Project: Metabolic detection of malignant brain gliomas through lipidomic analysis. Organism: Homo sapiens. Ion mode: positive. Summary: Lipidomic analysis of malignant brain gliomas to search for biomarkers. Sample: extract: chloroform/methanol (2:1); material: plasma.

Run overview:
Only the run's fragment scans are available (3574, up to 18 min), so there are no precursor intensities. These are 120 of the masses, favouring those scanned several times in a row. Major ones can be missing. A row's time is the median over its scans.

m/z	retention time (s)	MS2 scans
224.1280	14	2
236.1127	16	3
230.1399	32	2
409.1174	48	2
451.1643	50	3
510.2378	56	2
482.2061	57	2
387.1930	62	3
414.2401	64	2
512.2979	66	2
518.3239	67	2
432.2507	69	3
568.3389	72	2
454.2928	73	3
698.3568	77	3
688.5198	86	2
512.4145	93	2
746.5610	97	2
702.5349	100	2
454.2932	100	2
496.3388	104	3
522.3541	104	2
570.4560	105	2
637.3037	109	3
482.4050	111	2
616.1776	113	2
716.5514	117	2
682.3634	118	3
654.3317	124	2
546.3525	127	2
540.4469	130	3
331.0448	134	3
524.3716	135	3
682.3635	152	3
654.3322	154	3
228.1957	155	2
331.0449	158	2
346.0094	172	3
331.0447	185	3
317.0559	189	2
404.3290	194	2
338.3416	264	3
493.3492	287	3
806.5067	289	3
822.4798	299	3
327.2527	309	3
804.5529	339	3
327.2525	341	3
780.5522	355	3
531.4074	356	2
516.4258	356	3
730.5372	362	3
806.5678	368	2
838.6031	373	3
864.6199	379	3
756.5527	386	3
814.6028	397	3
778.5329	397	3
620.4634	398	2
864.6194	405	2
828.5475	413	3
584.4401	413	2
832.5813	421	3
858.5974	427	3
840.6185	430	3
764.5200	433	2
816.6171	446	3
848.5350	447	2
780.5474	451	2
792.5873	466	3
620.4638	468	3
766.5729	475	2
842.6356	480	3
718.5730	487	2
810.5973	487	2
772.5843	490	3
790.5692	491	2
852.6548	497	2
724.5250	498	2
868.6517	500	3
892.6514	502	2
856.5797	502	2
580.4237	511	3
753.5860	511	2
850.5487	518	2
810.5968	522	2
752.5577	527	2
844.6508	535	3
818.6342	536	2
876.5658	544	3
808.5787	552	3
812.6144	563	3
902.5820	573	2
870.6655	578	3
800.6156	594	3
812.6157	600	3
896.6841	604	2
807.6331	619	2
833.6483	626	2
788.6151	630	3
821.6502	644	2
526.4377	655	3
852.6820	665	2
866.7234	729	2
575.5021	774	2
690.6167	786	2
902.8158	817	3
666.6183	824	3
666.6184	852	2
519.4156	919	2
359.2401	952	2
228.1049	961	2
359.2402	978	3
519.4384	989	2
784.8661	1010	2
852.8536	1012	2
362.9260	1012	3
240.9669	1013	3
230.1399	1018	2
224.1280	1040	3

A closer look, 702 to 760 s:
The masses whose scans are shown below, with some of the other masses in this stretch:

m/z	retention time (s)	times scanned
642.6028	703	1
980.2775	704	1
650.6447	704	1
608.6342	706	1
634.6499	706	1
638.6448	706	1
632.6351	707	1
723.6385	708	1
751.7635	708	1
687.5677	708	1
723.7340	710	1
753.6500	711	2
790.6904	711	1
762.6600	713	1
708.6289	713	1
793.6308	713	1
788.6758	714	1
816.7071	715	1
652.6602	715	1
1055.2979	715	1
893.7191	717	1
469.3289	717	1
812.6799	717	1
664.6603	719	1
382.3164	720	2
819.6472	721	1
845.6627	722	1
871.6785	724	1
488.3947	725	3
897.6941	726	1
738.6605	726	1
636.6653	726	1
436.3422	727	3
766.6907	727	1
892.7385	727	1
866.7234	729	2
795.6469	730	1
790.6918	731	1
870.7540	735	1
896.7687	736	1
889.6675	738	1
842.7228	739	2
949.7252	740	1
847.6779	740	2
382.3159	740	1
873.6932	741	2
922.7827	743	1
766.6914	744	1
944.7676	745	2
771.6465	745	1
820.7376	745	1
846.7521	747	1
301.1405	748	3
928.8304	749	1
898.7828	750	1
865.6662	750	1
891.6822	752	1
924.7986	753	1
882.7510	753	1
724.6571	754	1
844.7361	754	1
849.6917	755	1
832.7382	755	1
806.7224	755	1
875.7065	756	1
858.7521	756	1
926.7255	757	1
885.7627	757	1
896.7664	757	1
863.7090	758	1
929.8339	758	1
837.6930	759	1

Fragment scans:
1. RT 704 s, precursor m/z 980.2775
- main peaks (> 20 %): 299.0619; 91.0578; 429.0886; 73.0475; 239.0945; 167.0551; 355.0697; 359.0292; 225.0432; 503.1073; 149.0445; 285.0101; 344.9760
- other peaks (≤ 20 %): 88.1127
Likely siloxane background ion. (p = 0.95)

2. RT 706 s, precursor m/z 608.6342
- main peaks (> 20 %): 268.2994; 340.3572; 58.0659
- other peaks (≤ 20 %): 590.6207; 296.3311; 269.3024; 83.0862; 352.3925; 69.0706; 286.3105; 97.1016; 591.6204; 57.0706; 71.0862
Ion C40H82NO2+, likely [M+H]+ of C40H81NO2; structure open. (p = 0.86).
Peak assignments: 57.0706: C4H9+; 58.0659: C3H8N+; 69.0706: C5H9+; 71.0862: C5H11+; 83.0862: C6H11+; 97.1016: C7H13+; 268.2994: C18H38N+; 286.3105: C18H40NO+; 296.3311: C20H42N+; 340.3572: C22H46NO+

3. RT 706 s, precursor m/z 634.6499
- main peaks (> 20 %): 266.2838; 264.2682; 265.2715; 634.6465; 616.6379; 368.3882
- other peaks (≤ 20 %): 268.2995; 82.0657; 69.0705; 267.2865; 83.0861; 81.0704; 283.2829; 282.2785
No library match. No formula scored well. Small ions: 83.0861 C6H11+, 82.0657 C5H8N+, 81.0704 C6H9+, 69.0705 C5H9+.

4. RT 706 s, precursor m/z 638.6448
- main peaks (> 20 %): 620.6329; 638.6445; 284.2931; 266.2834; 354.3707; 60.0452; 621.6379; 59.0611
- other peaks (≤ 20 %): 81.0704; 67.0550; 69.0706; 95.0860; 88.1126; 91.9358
A weak lead: Cer 41:0;O2, C41H83NO3, [M+H]+. (p = 0.62).
Peak assignments: 60.0452: C2H6NO+; 67.0550: C5H7+; 69.0706: C5H9+; 81.0704: C6H9+; 88.1126: C5H14N+; 95.0860: C7H11+; 266.2834: C18H36N+; 620.6329: C41H82NO2+; 638.6445: C41H84NO3+ (precursor)

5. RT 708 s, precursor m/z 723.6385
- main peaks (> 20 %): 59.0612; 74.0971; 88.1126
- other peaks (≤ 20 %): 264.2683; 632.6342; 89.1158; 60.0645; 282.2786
Best ion formula, uncertain: C47H83N2O3+. This ion alone may not settle the call. (p = 0.68).
Peak assignments: 59.0612: C2H7N2+; 74.0971: C4H12N+; 88.1126: C5H14N+; 264.2683: C18H34N+

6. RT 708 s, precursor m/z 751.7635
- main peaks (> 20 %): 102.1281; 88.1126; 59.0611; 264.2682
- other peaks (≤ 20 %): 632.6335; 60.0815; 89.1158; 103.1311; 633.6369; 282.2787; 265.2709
Ion C48H99N2O3+, likely [M+NH4]+ of C48H95NO3; structure open. This scan alone may not settle the call. (p = 0.73).
Peak assignments: 59.0611: C2H7N2+; 60.0815: C3H10N+; 88.1126: C5H14N+; 102.1281: C6H16N+; 264.2682: C18H34N+

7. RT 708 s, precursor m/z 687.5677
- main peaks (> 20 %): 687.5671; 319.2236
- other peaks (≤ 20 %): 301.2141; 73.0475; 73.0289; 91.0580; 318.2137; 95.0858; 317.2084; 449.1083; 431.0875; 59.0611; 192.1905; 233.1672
Probably CE 18:2;O, C45H76O3, as [M+Na]+. (p = 0.70).
Peak assignments: 73.0289: C3H5O2+; 95.0858: C7H11+; 301.2141: C18H30NaO2+; 317.2084: C18H30NaO3+; 319.2236: C18H32NaO3+; 687.5671: C45H76NaO3+ (precursor)

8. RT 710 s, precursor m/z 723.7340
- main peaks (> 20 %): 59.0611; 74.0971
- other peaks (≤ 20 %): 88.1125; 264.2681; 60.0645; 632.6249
Probably Cer 46:1;O2, C46H91NO3, as [M+NH4]+. (p = 0.80).
Peak assignments: 59.0611: C2H7N2+; 74.0971: C4H12N+; 88.1125: C5H14N+; 264.2681: C18H34N+

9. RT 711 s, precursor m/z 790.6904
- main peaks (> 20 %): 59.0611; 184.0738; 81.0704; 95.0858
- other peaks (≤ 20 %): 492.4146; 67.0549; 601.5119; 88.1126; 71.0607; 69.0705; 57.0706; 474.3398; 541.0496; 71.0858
Best ion formula, uncertain: C49H92NO6+. This spectrum alone may not be enough to confirm it.

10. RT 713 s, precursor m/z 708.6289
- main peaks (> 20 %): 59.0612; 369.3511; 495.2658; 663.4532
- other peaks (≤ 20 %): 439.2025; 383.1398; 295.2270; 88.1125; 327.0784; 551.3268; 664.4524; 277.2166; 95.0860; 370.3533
The ion is C47H82NO3+. This scan alone may not settle the call. Much of the strong signal is not assigned to this ion.

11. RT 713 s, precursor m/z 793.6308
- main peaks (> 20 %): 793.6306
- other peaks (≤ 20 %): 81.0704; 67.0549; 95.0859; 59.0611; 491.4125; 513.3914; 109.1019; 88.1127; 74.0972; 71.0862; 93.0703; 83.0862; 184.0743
Ion C49H86NaO6+, likely [M+Na]+ of C49H86O6; structure open. (p = 0.85).
Peak assignments: 67.0549: C5H7+; 71.0862: C5H11+; 81.0704: C6H9+; 83.0862: C6H11+; 93.0703: C7H9+; 95.0859: C7H11+; 109.1019: C8H13+; 491.4125: C31H55O4+; 513.3914: C31H54NaO4+; 793.6306: C49H86NaO6+ (precursor)

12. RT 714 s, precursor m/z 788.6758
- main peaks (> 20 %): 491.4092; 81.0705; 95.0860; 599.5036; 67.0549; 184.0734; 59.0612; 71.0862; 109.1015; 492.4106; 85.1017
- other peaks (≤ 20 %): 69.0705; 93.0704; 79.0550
Appears at about the same time as scan 11, and the two masses fit one molecule, C49H86O6, as [M+Na]+ there and [M+NH4]+ here. Lipid: TG 46:4 (C49H86O6, [M+NH4]+).
Peak assignments: 67.0549: C5H7+; 69.0705: C5H9+; 71.0862: C5H11+; 79.0550: C6H7+; 81.0705: C6H9+; 85.1017: C6H13+; 93.0704: C7H9+; 95.0860: C7H11+; 109.1015: C8H13+; 491.4092: C31H55O4+; 599.5036: C39H67O4+

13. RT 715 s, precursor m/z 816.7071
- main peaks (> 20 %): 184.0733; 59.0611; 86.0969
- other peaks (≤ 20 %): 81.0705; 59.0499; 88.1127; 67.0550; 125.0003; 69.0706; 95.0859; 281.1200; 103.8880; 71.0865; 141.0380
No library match. No formula scored well. Small ions: 95.0859 C7H11+, 88.1127 C5H14N+, 86.0969 C5H12N+, 81.0705 C6H9+, 69.0706 C5H9+, 67.0550 C5H7+, 59.0611 C2H7N2+, 59.0499 C3H7O+.

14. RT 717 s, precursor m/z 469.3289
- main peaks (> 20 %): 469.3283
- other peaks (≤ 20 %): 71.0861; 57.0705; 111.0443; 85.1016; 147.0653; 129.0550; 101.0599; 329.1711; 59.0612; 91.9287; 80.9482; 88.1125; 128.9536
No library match. No formula scored well. Small ions: 88.1125 C5H14N+, 85.1016 C6H13+, 71.0861 C5H11+, 59.0612 C2H7N2+, 57.0705 C4H9+.

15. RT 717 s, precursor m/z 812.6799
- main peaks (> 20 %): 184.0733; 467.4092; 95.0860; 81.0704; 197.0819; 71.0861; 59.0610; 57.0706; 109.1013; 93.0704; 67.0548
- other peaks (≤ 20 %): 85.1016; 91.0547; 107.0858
Level 4: C51H90NO6+.
Peak assignments: 57.0706: C4H9+; 67.0548: C5H7+; 71.0861: C5H11+; 81.0704: C6H9+; 85.1016: C6H13+; 91.0547: C7H7+; 93.0704: C7H9+; 95.0860: C7H11+; 107.0858: C8H11+; 109.1013: C8H13+; 197.0819: C10H13O4+; 467.4092: C29H55O4+

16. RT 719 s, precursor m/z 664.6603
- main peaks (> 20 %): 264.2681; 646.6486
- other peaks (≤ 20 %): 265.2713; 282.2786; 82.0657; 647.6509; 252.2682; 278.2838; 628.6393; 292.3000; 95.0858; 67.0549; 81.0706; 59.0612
The fragments point to ceramide: Cer 18:1;O2/25:0, C43H85NO3, [M+H]+.
Peak assignments: 82.0657: C5H8N+; 252.2682: C17H34N+; 264.2681: C18H34N+; 278.2838: C19H36N+; 282.2786: C18H36NO+; 292.3000: C20H38N+; 628.6393: C43H82NO+; 646.6486: C43H84NO2+

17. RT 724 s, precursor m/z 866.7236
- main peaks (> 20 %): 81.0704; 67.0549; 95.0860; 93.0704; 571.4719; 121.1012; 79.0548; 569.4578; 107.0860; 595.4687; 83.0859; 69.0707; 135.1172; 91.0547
triacylglycerol; TG 52:7; C55H92O6; [M+NH4]+.
Peak assignments: 67.0549: C5H7+; 69.0707: C5H9+; 79.0548: C6H7+; 81.0704: C6H9+; 83.0859: C6H11+; 91.0547: C7H7+; 93.0704: C7H9+; 95.0860: C7H11+; 107.0860: C8H11+; 121.1012: C9H13+; 135.1172: C10H15+; 569.4578: C37H61O4+; 571.4719: C37H63O4+

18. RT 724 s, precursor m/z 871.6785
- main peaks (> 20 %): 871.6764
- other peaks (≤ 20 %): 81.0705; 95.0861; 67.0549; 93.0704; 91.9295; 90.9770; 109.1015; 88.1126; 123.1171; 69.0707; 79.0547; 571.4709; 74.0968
Appears at about the same time as scan 17, and together they fit one molecule, C55H92O6, as [M+NH4]+ there and [M+Na]+ here. So this ion is probably C55H92NaO6+.
Peak assignments: 67.0549: C5H7+; 69.0707: C5H9+; 79.0547: C6H7+; 81.0705: C6H9+; 93.0704: C7H9+; 95.0861: C7H11+; 109.1015: C8H13+; 123.1171: C9H15+; 871.6764: C55H92NaO6+ (precursor)

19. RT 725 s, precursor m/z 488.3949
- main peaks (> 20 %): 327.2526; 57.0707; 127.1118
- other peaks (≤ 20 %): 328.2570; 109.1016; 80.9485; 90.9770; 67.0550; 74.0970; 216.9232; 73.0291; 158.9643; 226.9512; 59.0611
Best ion formula, uncertain: C27H54NO6+.
Peak assignments: 57.0707: C4H9+; 67.0550: C5H7+; 73.0291: C3H5O2+; 109.1016: C8H13+; 127.1118: C8H15O+; 327.2526: C19H35O4+

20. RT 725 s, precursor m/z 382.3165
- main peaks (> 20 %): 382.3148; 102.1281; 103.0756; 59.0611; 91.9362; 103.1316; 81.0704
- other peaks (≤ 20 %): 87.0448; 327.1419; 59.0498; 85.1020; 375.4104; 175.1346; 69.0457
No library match. Candidate ion formulas, none certain: C20H40N5O2+, score 0.11. Small ions: 102.1281 C6H16N+, 87.0448 C4H7O2+, 85.1020 C6H13+, 81.0704 C6H9+, 69.0457 C3H5N2+, 59.0611 C2H7N2+, 59.0498 C3H7O+.

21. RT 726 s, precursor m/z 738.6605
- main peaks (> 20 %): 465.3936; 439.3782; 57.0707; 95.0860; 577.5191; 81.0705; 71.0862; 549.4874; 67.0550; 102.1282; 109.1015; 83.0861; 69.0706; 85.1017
The ion is C45H88NO6+. (p = 1.00). Likely class: Glycerolipids.
Peak assignments: 57.0707: C4H9+; 67.0550: C5H7+; 69.0706: C5H9+; 71.0862: C5H11+; 81.0705: C6H9+; 83.0861: C6H11+; 85.1017: C6H13+; 95.0860: C7H11+; 109.1015: C8H13+; 439.3782: C27H51O4+; 465.3936: C29H53O4+; 549.4874: C35H65O4+; 577.5191: C37H69O4+

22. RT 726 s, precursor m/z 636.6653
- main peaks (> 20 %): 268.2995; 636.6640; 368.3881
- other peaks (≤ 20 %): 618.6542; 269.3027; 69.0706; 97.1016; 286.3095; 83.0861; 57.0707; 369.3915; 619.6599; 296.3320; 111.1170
The ion is C42H86NO2+. (p = 0.99).
Peak assignments: 57.0707: C4H9+; 69.0706: C5H9+; 83.0861: C6H11+; 97.1016: C7H13+; 268.2995: C18H38N+; 286.3095: C18H40NO+; 368.3881: C24H50NO+; 618.6542: C42H84NO+; 636.6640: C42H86NO2+ (precursor)

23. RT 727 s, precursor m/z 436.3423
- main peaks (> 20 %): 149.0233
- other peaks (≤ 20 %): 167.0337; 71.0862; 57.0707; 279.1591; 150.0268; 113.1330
Ion C26H46NO4+, likely [M+NH4]+ of C26H42O4; structure open. (p = 0.93). Likely class: Benzene and substituted derivatives.
Structure candidates for C26H42O4 [M+NH4]+, most likely first: Dinonyl phthalate, CCCCCCCCCOC(=O)c1ccccc1C(=O)OCCCCCCCCC: 0.11; Octyl decyl phthalate, CCCCCCCCCCOC(=O)c1ccccc1C(=O)OCCCCCCCC: 0.05; 1-O-heptyl 2-O-undecyl benzene-1,2-dicarboxylate, CCCCCCCCCCCOC(=O)c1ccccc1C(=O)OCCCCCCC: 0.04; bis(2-ethylheptyl) benzene-1,2-dicarboxylate, CCCCCC(CC)COC(=O)c1ccccc1C(=O)OCC(CC)CCCCC: 0.03; something else: 0.77
Peak assignments: 57.0707: C4H9+; 71.0862: C5H11+; 149.0233: C8H5O3+; 167.0337: C8H7O4+; 279.1591: C16H23O4+

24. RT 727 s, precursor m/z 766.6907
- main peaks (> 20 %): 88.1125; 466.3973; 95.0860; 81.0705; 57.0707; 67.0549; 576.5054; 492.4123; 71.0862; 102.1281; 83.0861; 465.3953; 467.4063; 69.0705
Best ion formula, uncertain: C47H92NO6+. (p = 0.86). Likely class: Glycerolipids.
Peak assignments: 57.0707: C4H9+; 67.0549: C5H7+; 69.0705: C5H9+; 71.0862: C5H11+; 81.0705: C6H9+; 83.0861: C6H11+; 95.0860: C7H11+; 465.3953: C29H53O4+

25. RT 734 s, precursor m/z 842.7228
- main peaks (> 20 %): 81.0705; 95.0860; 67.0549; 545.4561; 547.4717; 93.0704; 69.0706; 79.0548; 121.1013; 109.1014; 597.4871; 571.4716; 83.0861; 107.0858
[M+NH4]+ of TG 50:5, C53H92O6 (rule-based lipid annotation).
Peak assignments: 67.0549: C5H7+; 69.0706: C5H9+; 79.0548: C6H7+; 81.0705: C6H9+; 83.0861: C6H11+; 93.0704: C7H9+; 95.0860: C7H11+; 107.0858: C8H11+; 109.1014: C8H13+; 121.1013: C9H13+; 545.4561: C35H61O4+; 547.4717: C35H63O4+; 571.4716: C37H63O4+; 597.4871: C39H65O4+

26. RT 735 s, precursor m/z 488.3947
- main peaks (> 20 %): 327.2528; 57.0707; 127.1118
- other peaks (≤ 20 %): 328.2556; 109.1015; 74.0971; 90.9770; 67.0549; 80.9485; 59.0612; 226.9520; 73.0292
Best ion formula, uncertain: C27H54NO6+.
Peak assignments: 57.0707: C4H9+; 67.0549: C5H7+; 109.1015: C8H13+; 127.1118: C8H15O+; 327.2528: C19H35O4+

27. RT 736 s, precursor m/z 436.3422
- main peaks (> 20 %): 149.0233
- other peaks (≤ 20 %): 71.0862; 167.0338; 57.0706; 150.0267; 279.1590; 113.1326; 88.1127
Ion C26H46NO4+, likely [M+NH4]+ of C26H42O4; structure open. (p = 0.93). Likely class: Benzene and substituted derivatives.
Structure candidates for C26H42O4 [M+NH4]+, most likely first: Dinonyl phthalate, CCCCCCCCCOC(=O)c1ccccc1C(=O)OCCCCCCCCC: 0.11; Octyl decyl phthalate, CCCCCCCCCCOC(=O)c1ccccc1C(=O)OCCCCCCCC: 0.05; 1-O-heptyl 2-O-undecyl benzene-1,2-dicarboxylate, CCCCCCCCCCCOC(=O)c1ccccc1C(=O)OCCCCCCC: 0.04; bis(2-ethylheptyl) benzene-1,2-dicarboxylate, CCCCCC(CC)COC(=O)c1ccccc1C(=O)OCC(CC)CCCCC: 0.03; something else: 0.77
Peak assignments: 57.0706: C4H9+; 71.0862: C5H11+; 149.0233: C8H5O3+; 167.0338: C8H7O4+; 279.1590: C16H23O4+

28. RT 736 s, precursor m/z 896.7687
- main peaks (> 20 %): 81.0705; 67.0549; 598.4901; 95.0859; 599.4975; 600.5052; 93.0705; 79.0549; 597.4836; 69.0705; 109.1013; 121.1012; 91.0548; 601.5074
The ion is C57H102NO6+. (p = 0.99). Likely class: Glycerolipids.
Peak assignments: 67.0549: C5H7+; 69.0705: C5H9+; 79.0549: C6H7+; 81.0705: C6H9+; 91.0548: C7H7+; 93.0705: C7H9+; 95.0859: C7H11+; 109.1013: C8H13+; 121.1012: C9H13+

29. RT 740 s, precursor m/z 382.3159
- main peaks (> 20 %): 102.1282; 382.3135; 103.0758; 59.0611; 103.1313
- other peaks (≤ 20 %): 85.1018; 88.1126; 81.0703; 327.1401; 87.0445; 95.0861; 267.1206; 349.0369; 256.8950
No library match. Candidate ion formulas, none certain: C20H40N5O2+, score 0.19. Small ions: 102.1282 C6H16N+, 95.0861 C7H11+, 88.1126 C5H14N+, 87.0445 C4H7O2+, 85.1018 C6H13+, 81.0703 C6H9+, 59.0611 C2H7N2+.

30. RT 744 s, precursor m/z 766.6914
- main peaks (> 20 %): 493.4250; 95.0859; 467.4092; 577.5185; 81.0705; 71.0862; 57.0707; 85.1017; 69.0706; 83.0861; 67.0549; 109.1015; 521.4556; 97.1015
The ion is C47H92NO6+. (p = 1.00). Likely class: Glycerolipids.
Peak assignments: 57.0707: C4H9+; 67.0549: C5H7+; 69.0706: C5H9+; 71.0862: C5H11+; 81.0705: C6H9+; 83.0861: C6H11+; 85.1017: C6H13+; 95.0859: C7H11+; 97.1015: C7H13+; 109.1015: C8H13+; 467.4092: C29H55O4+; 493.4250: C31H57O4+; 521.4556: C33H61O4+; 577.5185: C37H69O4+

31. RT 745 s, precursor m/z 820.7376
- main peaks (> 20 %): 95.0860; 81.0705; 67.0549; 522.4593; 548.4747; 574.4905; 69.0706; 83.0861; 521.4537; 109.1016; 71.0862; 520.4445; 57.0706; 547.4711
The ion is C51H98NO6+. (p = 1.00). Likely class: Glycerolipids.
Peak assignments: 57.0706: C4H9+; 67.0549: C5H7+; 69.0706: C5H9+; 71.0862: C5H11+; 81.0705: C6H9+; 83.0861: C6H11+; 95.0860: C7H11+; 109.1016: C8H13+; 547.4711: C35H63O4+

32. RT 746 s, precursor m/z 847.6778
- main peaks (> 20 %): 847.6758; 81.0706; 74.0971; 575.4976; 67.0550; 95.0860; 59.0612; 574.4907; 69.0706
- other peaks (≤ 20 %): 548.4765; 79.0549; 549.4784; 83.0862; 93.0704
Comes out with scan 25, and the two masses fit one molecule, C53H92O6, as [M+NH4]+ there and [M+Na]+ here. That would make the ion C53H92NaO6+.
Peak assignments: 67.0550: C5H7+; 69.0706: C5H9+; 79.0549: C6H7+; 81.0706: C6H9+; 83.0862: C6H11+; 93.0704: C7H9+; 95.0860: C7H11+; 847.6758: C53H92NaO6+ (precursor)

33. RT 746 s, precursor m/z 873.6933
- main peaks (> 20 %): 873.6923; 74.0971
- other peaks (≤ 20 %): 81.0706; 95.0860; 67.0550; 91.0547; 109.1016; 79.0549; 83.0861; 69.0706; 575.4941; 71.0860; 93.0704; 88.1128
Best ion formula, uncertain: C55H94NaO6+. (p = 0.90). Likely class: Glycerolipids. This scan alone may not settle the call.
Peak assignments: 67.0550: C5H7+; 69.0706: C5H9+; 71.0860: C5H11+; 79.0549: C6H7+; 81.0706: C6H9+; 83.0861: C6H11+; 91.0547: C7H7+; 93.0704: C7H9+; 95.0860: C7H11+; 109.1016: C8H13+; 873.6923: C55H94NaO6+ (precursor)

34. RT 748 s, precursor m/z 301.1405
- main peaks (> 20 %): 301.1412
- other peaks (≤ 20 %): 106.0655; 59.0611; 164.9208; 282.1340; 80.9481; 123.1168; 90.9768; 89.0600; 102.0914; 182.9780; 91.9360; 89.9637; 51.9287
Best ion formula, uncertain: C16H22NaO4+. This scan alone may not settle the call.

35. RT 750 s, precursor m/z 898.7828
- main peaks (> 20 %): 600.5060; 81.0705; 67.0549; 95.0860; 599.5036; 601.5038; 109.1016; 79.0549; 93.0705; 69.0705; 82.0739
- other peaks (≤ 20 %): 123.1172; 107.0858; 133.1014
The ion is C57H104NO6+. (p = 1.00).
Peak assignments: 67.0549: C5H7+; 69.0705: C5H9+; 79.0549: C6H7+; 81.0705: C6H9+; 93.0705: C7H9+; 95.0860: C7H11+; 107.0858: C8H11+; 109.1016: C8H13+; 123.1172: C9H15+; 133.1014: C10H13+; 599.5036: C39H67O4+

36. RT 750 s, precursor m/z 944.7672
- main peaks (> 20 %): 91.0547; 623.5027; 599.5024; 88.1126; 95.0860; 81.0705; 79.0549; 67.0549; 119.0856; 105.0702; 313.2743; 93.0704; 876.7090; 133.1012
The ion is C61H102NO6+. (p = 0.99). Likely class: Glycerolipids.
Peak assignments: 67.0549: C5H7+; 79.0549: C6H7+; 81.0705: C6H9+; 91.0547: C7H7+; 93.0704: C7H9+; 95.0860: C7H11+; 105.0702: C8H9+; 119.0856: C9H11+; 133.1012: C10H13+; 313.2743: C19H37O3+; 599.5024: C39H67O4+; 623.5027: C41H67O4+; 876.7090: C56H94NO6+

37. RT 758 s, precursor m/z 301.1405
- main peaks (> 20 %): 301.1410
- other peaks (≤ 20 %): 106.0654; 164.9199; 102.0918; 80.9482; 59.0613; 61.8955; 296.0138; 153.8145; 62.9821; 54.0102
Best ion formula, uncertain: C16H22NaO4+. This scan alone may not settle the call.

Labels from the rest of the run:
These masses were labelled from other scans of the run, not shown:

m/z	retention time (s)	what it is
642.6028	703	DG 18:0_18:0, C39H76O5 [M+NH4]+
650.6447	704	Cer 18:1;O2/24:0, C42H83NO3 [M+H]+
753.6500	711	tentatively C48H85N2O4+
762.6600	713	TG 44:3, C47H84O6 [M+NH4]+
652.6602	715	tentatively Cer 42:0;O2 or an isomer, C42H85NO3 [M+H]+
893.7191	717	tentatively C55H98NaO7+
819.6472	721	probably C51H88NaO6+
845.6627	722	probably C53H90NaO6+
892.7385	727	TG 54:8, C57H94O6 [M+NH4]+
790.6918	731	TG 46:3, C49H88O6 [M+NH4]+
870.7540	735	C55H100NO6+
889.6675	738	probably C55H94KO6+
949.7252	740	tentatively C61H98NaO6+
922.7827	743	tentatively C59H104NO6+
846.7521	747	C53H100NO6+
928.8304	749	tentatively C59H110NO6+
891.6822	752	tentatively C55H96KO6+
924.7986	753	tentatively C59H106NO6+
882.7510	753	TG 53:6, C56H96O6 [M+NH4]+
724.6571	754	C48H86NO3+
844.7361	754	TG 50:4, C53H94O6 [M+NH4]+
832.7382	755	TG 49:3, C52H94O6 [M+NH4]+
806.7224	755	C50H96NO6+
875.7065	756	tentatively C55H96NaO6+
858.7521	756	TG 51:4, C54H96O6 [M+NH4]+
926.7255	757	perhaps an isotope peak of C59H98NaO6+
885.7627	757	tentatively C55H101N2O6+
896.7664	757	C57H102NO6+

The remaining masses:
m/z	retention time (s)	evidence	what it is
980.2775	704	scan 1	probably a siloxane background ion
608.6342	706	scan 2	probably C40H81NO2 [M+H]+
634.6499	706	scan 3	unlabelled
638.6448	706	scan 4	tentatively Cer 41:0;O2, C41H83NO3 [M+H]+
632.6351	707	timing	probably [M+H-H2O]+ of the molecule that gives 650.6447 (Cer 18:1;O2/24:0)
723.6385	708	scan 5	tentatively C47H83N2O3+
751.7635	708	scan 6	probably C48H95NO3 [M+NH4]+
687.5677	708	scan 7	likely CE 18:2;O, C45H76O3 [M+Na]+
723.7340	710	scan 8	likely Cer 46:1;O2, C46H91NO3 [M+NH4]+
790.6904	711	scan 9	tentatively C49H92NO6+
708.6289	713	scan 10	probably C47H82NO3+ (the spectrum may be mixed)
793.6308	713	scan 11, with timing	probably [M+Na]+ of the molecule that gives 788.6758 (TG 46:4)
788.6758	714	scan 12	TG 46:4, C49H86O6 [M+NH4]+
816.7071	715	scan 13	unlabelled
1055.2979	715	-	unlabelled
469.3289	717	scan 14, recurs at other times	unlabelled (perhaps background, or a peak's tail)
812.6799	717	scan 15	C51H90NO6+
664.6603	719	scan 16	Cer 18:1;O2/25:0, C43H85NO3 [M+H]+
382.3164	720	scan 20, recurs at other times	unlabelled (perhaps background, or a peak's tail)
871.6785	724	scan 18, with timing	probably [M+Na]+ of the molecule that gives 866.7234 (TG 52:7)
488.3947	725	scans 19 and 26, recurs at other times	tentatively C27H54NO6+ (perhaps background, or a peak's tail)
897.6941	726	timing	probably [M+Na]+ of the molecule that gives 892.7385 (TG 54:8)
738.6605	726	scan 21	C45H88NO6+
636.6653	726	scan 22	C42H86NO2+
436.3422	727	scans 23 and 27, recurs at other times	probably C26H42O4 [M+NH4]+ (perhaps background, or a peak's tail)
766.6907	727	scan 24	tentatively C47H92NO6+
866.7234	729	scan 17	TG 52:7, C55H92O6 [M+NH4]+
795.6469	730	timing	probably [M+Na]+ of the molecule that gives 790.6918 (TG 46:3)
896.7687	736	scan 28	C57H102NO6+
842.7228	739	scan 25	TG 50:5, C53H92O6 [M+NH4]+
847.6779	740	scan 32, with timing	probably [M+Na]+ of the molecule that gives 842.7228 (TG 50:5)
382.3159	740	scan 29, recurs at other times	unlabelled (perhaps background, or a peak's tail)
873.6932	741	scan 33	tentatively C55H94NaO6+
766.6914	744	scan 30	C47H92NO6+
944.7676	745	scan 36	C61H102NO6+
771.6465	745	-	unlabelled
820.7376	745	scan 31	C51H98NO6+
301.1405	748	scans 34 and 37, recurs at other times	tentatively C16H22NaO4+ (perhaps background, or a peak's tail)
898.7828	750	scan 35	C57H104NO6+
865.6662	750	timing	probably [M+K]+ of the molecule that gives 844.7361 (TG 50:4)
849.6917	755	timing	probably [M+Na]+ of the molecule that gives 844.7361 (TG 50:4)
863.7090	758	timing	probably [M+Na]+ of the molecule that gives 858.7521 (TG 51:4)
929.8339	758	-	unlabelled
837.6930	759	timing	probably [M+Na]+ of the molecule that gives 832.7382 (TG 49:3)

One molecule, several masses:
- At 704 s, 2 masses probably come from one molecule, Cer 18:1;O2/24:0 (C42H83NO3): 650.6447 [M+H]+ and 632.6351 [M+H-H2O]+.
- At 714 s, 2 masses probably come from one molecule, TG 46:4 (C49H86O6): 788.6758 [M+NH4]+ and 793.6308 [M+Na]+.
- At 727 s, 2 masses probably come from one molecule, TG 54:8 (C57H94O6): 892.7385 [M+NH4]+ and 897.6941 [M+Na]+.
- At 729 s, 2 masses probably come from one molecule, TG 52:7 (C55H92O6): 866.7234 [M+NH4]+ and 871.6785 [M+Na]+.
- At 731 s, 2 masses probably come from one molecule, TG 46:3 (C49H88O6): 790.6918 [M+NH4]+ and 795.6469 [M+Na]+.
- At 739 s, 2 masses probably come from one molecule, TG 50:5 (C53H92O6): 842.7228 [M+NH4]+ and 847.6779 [M+Na]+.
- At 754 s, 3 masses probably come from one molecule, TG 50:4 (C53H94O6): 844.7361 [M+NH4]+, 849.6917 [M+Na]+ and 865.6662 [M+K]+.
- At 755 s, 2 masses probably come from one molecule, TG 49:3 (C52H94O6): 832.7382 [M+NH4]+ and 837.6930 [M+Na]+.
- At 756 s, 2 masses probably come from one molecule, TG 51:4 (C54H96O6): 858.7521 [M+NH4]+ and 863.7090 [M+Na]+.